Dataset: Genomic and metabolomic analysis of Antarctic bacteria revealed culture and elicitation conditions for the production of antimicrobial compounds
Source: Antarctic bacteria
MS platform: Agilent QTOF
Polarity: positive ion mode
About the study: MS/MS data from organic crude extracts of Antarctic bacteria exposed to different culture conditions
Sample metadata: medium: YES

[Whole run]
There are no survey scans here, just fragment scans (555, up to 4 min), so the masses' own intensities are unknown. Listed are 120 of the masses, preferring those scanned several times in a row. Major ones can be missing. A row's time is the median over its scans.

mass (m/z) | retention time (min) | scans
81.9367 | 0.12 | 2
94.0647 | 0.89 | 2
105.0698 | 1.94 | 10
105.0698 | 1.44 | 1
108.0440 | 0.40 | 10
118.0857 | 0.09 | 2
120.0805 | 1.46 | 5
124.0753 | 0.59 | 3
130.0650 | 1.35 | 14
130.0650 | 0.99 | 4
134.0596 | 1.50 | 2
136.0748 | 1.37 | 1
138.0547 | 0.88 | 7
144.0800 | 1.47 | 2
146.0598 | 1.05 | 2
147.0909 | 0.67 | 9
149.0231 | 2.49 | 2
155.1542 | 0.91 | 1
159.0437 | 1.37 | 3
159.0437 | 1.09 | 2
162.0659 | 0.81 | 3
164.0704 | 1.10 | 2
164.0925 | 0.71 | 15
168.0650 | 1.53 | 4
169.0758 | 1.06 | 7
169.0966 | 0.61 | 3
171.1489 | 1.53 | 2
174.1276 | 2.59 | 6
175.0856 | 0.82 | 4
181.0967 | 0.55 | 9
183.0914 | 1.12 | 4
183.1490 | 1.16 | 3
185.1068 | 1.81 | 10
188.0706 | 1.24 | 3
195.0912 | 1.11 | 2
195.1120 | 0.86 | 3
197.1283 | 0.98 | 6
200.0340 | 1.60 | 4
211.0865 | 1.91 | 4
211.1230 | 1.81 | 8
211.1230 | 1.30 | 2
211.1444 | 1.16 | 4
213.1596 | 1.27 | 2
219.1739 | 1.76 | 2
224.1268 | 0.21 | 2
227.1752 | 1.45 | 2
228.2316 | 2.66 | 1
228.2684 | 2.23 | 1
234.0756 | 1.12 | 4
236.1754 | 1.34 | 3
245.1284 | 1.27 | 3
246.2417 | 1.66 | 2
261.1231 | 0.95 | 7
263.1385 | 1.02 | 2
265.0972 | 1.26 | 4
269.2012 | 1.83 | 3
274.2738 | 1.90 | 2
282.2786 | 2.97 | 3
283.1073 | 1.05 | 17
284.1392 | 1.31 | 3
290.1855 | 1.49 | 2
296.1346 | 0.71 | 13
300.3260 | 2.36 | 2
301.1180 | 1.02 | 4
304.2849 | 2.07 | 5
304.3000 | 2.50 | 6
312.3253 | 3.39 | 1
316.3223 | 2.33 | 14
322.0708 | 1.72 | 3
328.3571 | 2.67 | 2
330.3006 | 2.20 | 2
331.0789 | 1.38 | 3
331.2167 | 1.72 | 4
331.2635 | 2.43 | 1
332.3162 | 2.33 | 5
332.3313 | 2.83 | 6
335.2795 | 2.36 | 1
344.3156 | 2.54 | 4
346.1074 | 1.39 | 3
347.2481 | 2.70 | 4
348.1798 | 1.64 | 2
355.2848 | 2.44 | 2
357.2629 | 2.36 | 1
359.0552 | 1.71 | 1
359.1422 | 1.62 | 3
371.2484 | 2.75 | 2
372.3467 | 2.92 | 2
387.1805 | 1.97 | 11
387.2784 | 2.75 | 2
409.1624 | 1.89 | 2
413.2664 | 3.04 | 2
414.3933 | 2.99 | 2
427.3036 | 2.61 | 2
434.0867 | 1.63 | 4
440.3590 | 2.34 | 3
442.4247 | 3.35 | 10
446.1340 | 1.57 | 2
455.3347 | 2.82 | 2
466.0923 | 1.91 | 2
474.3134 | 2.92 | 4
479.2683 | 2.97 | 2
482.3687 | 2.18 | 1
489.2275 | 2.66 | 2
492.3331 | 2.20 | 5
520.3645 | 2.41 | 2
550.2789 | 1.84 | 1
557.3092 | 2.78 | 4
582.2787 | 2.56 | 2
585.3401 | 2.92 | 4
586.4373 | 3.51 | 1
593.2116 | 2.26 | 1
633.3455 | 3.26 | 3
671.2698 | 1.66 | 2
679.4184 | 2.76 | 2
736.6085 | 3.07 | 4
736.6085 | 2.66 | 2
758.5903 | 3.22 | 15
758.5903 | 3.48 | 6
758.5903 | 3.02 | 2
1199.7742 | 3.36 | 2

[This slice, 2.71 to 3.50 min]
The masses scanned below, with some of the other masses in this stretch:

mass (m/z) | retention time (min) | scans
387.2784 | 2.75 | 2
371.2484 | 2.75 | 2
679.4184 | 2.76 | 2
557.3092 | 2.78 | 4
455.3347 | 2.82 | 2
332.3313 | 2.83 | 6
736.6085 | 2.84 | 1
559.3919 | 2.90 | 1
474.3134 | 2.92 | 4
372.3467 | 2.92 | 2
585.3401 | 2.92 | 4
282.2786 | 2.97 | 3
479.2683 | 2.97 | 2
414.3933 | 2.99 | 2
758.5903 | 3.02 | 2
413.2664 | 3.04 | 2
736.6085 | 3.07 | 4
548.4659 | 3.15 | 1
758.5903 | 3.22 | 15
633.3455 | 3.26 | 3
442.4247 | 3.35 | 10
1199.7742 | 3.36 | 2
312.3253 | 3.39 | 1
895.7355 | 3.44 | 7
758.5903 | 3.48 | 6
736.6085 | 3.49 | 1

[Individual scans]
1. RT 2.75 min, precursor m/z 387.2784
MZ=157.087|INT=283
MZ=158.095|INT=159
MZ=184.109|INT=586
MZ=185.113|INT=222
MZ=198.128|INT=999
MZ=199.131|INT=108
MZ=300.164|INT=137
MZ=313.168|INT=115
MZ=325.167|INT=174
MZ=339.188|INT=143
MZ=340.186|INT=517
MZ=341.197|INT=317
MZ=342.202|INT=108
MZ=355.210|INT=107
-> Tentative composition C27H35N2+. Some main peaks are unassigned, so the spectrum may be mixed.

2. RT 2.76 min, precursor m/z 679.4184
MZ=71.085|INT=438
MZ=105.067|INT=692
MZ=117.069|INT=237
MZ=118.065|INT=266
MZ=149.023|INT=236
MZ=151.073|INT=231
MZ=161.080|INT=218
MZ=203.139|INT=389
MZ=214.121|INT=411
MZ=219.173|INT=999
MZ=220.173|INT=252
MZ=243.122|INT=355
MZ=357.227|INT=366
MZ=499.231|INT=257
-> Ion C39H60NaO8+, likely [M+Na]+ of C39H60O8; structure open. Another ion of the same compound would help confirm this.
Assigned peaks: 243.122 = C12H19O5+; 203.139 = C12H20NaO+; 161.080 = C7H13O4+; 151.073 = C7H12NaO2+; 149.023 = C8H5O3+; 117.069 = C9H9+; 71.085 = C5H11+

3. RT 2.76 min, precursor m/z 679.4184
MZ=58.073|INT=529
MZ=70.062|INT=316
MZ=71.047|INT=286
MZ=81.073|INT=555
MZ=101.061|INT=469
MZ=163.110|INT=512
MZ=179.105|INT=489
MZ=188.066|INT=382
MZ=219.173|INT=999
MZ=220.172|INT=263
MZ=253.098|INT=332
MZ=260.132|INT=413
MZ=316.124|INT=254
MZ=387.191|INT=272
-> [M+Na]+ of C39H60O8; best candidate, uncertain: CC(C)(C)c1cc(CCC(=O)OCC(CO)(CO)COC(=O)CCc2cc(C(C)(C)C)c(O)c(C(C)(C)C)c2)cc(C(C)(C)C)c1O. Class: Benzene and substituted derivatives. Another ion of the same compound would help confirm this.
Assigned peaks: 387.191 = C24H28NaO3+

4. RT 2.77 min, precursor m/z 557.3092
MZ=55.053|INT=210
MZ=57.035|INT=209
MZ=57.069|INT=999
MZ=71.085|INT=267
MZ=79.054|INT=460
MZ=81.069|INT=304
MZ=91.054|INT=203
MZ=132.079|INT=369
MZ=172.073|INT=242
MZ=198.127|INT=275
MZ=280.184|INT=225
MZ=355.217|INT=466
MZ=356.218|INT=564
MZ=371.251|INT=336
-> By mass alone: 91.054 C7H7+, 79.054 C6H7+, 71.085 C5H11+, 57.069 C4H9+, 55.053 C4H7+. Often a marker: 91.054 (benzyl or tropylium); isomers are possible. Formula: undetermined. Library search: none.

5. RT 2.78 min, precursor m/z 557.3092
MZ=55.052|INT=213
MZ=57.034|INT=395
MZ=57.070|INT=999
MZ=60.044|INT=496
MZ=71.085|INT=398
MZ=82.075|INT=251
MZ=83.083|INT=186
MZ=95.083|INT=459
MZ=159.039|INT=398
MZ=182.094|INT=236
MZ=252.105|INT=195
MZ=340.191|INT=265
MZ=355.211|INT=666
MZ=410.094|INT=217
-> By mass alone: 71.085 C5H11+, 60.044 C2H6NO+, 57.070 C4H9+, 57.034 C3H5O+. Formula: undetermined. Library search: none.

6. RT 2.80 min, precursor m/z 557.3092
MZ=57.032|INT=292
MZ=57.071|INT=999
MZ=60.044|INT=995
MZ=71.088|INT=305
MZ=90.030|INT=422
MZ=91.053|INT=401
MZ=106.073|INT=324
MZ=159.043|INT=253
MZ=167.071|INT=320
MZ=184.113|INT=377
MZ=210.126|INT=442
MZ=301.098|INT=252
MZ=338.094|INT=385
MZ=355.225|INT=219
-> By mass alone: 60.044 C2H6NO+, 57.071 C4H9+, 57.032 C3H5O+. Formula: undetermined. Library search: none.

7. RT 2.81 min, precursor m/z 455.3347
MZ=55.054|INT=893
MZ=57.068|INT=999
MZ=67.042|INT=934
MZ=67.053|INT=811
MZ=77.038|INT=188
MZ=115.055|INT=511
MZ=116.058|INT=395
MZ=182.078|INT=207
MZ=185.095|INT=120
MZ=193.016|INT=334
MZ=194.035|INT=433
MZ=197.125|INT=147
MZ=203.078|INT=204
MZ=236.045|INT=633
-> By mass alone: 115.055 C9H7+, 57.068 C4H9+, 55.054 C4H7+. Formula: undetermined. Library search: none.

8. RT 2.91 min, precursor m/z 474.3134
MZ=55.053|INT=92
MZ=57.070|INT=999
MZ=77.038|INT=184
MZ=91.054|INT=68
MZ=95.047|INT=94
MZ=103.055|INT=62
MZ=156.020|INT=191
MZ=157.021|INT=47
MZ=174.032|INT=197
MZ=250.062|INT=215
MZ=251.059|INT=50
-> Tentative composition C28H45NO3P+. Class: Benzene and substituted derivatives.
Assigned peaks: 250.062 = C12H13NO3P+; 103.055 = C8H7+; 91.054 = C7H7+; 77.038 = C6H5+; 57.070 = C4H9+; 55.053 = C4H7+
Possible structures for C28H44NO3P [M+H]+ (probability): 15% CC(C)(C)c1ccc(OP(N)(=O)Oc2ccc(C(C)(C)C)cc2C(C)(C)C)c(C(C)(C)C)c1 (in silico); 85% not listed

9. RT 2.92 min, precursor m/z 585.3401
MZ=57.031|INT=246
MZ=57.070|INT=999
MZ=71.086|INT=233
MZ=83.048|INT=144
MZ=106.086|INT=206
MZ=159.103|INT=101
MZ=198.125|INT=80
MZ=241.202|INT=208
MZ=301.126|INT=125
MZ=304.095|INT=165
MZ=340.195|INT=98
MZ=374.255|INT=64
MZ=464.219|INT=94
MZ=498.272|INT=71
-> By mass alone: 106.086 C4H12NO2+, 71.086 C5H11+, 57.070 C4H9+. Formula: undetermined. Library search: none.

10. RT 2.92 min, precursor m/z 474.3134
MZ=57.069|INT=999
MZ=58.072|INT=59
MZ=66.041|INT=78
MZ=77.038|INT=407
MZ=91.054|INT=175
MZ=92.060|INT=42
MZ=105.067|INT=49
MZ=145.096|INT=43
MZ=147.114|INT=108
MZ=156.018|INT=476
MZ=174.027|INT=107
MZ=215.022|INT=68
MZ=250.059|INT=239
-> Tentative composition C28H45NO3P+. Another ion of the same compound would help confirm this.
Assigned peaks: 91.054 = C7H7+; 77.038 = C6H5+; 57.069 = C4H9+

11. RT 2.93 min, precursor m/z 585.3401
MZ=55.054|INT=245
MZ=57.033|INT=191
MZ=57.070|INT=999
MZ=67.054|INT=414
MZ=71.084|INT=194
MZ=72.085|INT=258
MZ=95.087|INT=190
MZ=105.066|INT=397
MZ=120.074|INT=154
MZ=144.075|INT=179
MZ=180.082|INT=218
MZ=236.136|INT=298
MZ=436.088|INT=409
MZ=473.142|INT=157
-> By mass alone: 144.075 C5H10N3O2+, 71.084 C5H11+, 57.070 C4H9+, 57.033 C3H5O+, 55.054 C4H7+. Formula: undetermined. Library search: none.

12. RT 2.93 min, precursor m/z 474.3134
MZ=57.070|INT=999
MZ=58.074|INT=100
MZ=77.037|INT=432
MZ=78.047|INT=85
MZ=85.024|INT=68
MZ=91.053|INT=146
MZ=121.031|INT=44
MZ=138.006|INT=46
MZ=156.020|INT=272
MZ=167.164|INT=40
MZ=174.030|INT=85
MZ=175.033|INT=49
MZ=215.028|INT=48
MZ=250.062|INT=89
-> Tentative composition C28H45NO3P+. Class: Benzene and substituted derivatives.
Assigned peaks: 174.030 = C6H9NO3P+; 91.053 = C7H7+; 77.037 = C6H5+; 57.070 = C4H9+
Possible structures for C28H44NO3P [M+H]+ (probability): 15% CC(C)(C)c1ccc(OP(N)(=O)Oc2ccc(C(C)(C)C)cc2C(C)(C)C)c(C(C)(C)C)c1 (in silico); 85% not listed

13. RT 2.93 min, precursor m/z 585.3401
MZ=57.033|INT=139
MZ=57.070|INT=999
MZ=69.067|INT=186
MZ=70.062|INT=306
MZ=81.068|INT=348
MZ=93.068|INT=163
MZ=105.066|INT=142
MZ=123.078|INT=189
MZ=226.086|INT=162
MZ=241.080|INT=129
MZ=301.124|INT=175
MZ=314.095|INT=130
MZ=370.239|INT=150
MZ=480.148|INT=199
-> By mass alone: 57.070 C4H9+, 57.033 C3H5O+. Formula: undetermined. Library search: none.

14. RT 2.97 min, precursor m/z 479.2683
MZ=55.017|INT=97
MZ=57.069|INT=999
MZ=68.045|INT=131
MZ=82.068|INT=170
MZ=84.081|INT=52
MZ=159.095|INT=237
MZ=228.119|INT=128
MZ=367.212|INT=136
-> Tentative composition C28H41NaO3P+. Another ion of the same compound would help confirm this.
Assigned peaks: 57.069 = C4H9+

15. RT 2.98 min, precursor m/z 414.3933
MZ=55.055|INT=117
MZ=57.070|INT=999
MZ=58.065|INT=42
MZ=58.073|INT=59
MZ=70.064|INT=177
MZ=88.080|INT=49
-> Ranked ion formulas (unconfirmed): C25H52NO3+, score 0.71. The first would be C25H51NO3 as [M+H]+. If C25H52NO3+: peaks explained: 70.064 C4H8N+, 58.065 C3H8N+, 57.070 C4H9+, 55.055 C4H7+. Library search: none.

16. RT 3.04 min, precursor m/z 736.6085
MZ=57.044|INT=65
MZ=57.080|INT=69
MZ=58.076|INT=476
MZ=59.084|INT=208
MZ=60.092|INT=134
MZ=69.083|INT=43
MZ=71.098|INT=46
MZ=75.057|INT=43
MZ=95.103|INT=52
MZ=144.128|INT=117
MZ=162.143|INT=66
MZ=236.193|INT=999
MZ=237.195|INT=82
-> By mass alone: 59.084 C4H11+, 57.044 C2H5N2+. Formula: undetermined. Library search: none.

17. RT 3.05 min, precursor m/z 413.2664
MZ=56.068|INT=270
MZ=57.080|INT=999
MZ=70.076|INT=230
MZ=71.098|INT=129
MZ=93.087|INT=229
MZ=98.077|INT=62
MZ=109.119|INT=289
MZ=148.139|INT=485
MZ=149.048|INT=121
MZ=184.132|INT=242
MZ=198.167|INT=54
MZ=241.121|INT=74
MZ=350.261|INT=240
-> Tentative composition C24H38NaO4+. A better scan would help confirm this. Some main peaks are unassigned, so the spectrum may be mixed.

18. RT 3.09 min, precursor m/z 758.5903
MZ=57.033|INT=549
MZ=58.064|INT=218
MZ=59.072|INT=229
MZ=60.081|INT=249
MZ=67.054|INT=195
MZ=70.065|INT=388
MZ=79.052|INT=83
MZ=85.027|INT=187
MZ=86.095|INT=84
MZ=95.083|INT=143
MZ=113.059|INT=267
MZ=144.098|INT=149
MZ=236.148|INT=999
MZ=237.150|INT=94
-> By mass alone: 86.095 C5H12N+, 70.065 C4H8N+, 67.054 C5H7+, 60.081 C3H10N+, 58.064 C3H8N+, 57.033 C3H5O+. Often a marker: 70.065 (proline immonium); isomers are possible. Formula: undetermined. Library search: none.

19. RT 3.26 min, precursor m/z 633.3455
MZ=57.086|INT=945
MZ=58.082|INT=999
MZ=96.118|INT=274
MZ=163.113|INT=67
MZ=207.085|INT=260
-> Ion formula C40H51NaO3P+; adduct and structure open. Another ion of the same compound would help confirm this. Some main peaks are unassigned, so the spectrum may be mixed.

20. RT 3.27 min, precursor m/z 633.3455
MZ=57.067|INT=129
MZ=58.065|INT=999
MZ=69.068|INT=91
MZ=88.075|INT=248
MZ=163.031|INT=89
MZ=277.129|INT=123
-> Ion formula C40H51NaO3P+; adduct and structure open. Another ion of the same compound would help confirm this. Some main peaks are unassigned, so the spectrum may be mixed.

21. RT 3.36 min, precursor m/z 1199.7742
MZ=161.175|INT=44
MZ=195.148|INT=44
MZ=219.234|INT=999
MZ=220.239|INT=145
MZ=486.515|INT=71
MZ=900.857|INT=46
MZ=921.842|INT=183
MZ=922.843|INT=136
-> Tentative composition C73H108NaO12+. A better scan would help confirm this.

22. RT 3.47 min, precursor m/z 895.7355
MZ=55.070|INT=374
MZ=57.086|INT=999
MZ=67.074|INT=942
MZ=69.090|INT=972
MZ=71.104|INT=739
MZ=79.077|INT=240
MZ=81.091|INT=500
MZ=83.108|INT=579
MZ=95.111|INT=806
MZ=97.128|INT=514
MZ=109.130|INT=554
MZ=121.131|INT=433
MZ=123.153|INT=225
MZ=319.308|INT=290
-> Tentative composition C55H100NaO7+. Another ion of the same compound would help confirm this. Some main peaks are unassigned, so the spectrum may be mixed.

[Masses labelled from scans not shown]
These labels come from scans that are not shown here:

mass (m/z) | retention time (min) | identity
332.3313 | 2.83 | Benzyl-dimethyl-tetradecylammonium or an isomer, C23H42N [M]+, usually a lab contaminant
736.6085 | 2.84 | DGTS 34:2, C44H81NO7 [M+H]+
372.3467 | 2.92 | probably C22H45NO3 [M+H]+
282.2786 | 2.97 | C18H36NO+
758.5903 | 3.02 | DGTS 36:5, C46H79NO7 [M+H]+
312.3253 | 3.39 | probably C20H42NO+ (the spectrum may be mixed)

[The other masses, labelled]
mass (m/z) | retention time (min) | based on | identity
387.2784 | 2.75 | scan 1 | tentatively C27H35N2+ (the spectrum may be mixed)
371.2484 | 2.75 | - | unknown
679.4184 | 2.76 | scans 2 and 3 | tentatively CC(C)(C)c1cc(CCC(=O)OCC(CO)(CO)COC(=O)CCc2cc(C(C)(C)C)c(O)c(C(C)(C)C)c2)cc(C(C)(C)C)c1O, C39H60O8 [M+Na]+, usually a lab contaminant
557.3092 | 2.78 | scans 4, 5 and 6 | unknown
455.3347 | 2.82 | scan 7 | unknown
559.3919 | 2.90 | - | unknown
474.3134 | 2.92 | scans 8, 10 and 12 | tentatively C28H45NO3P+
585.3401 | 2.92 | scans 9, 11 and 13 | unknown
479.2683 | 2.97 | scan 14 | tentatively C28H41NaO3P+
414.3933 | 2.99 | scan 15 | unknown
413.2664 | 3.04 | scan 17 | tentatively C24H38NaO4+ (the spectrum may be mixed)
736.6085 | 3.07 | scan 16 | unknown
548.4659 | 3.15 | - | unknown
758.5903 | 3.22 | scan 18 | unknown
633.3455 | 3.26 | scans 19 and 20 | probably C40H51NaO3P+ (the spectrum may be mixed)
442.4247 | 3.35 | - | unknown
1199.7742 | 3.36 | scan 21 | tentatively C73H108NaO12+
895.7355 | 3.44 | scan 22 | tentatively C55H100NaO7+ (the spectrum may be mixed)
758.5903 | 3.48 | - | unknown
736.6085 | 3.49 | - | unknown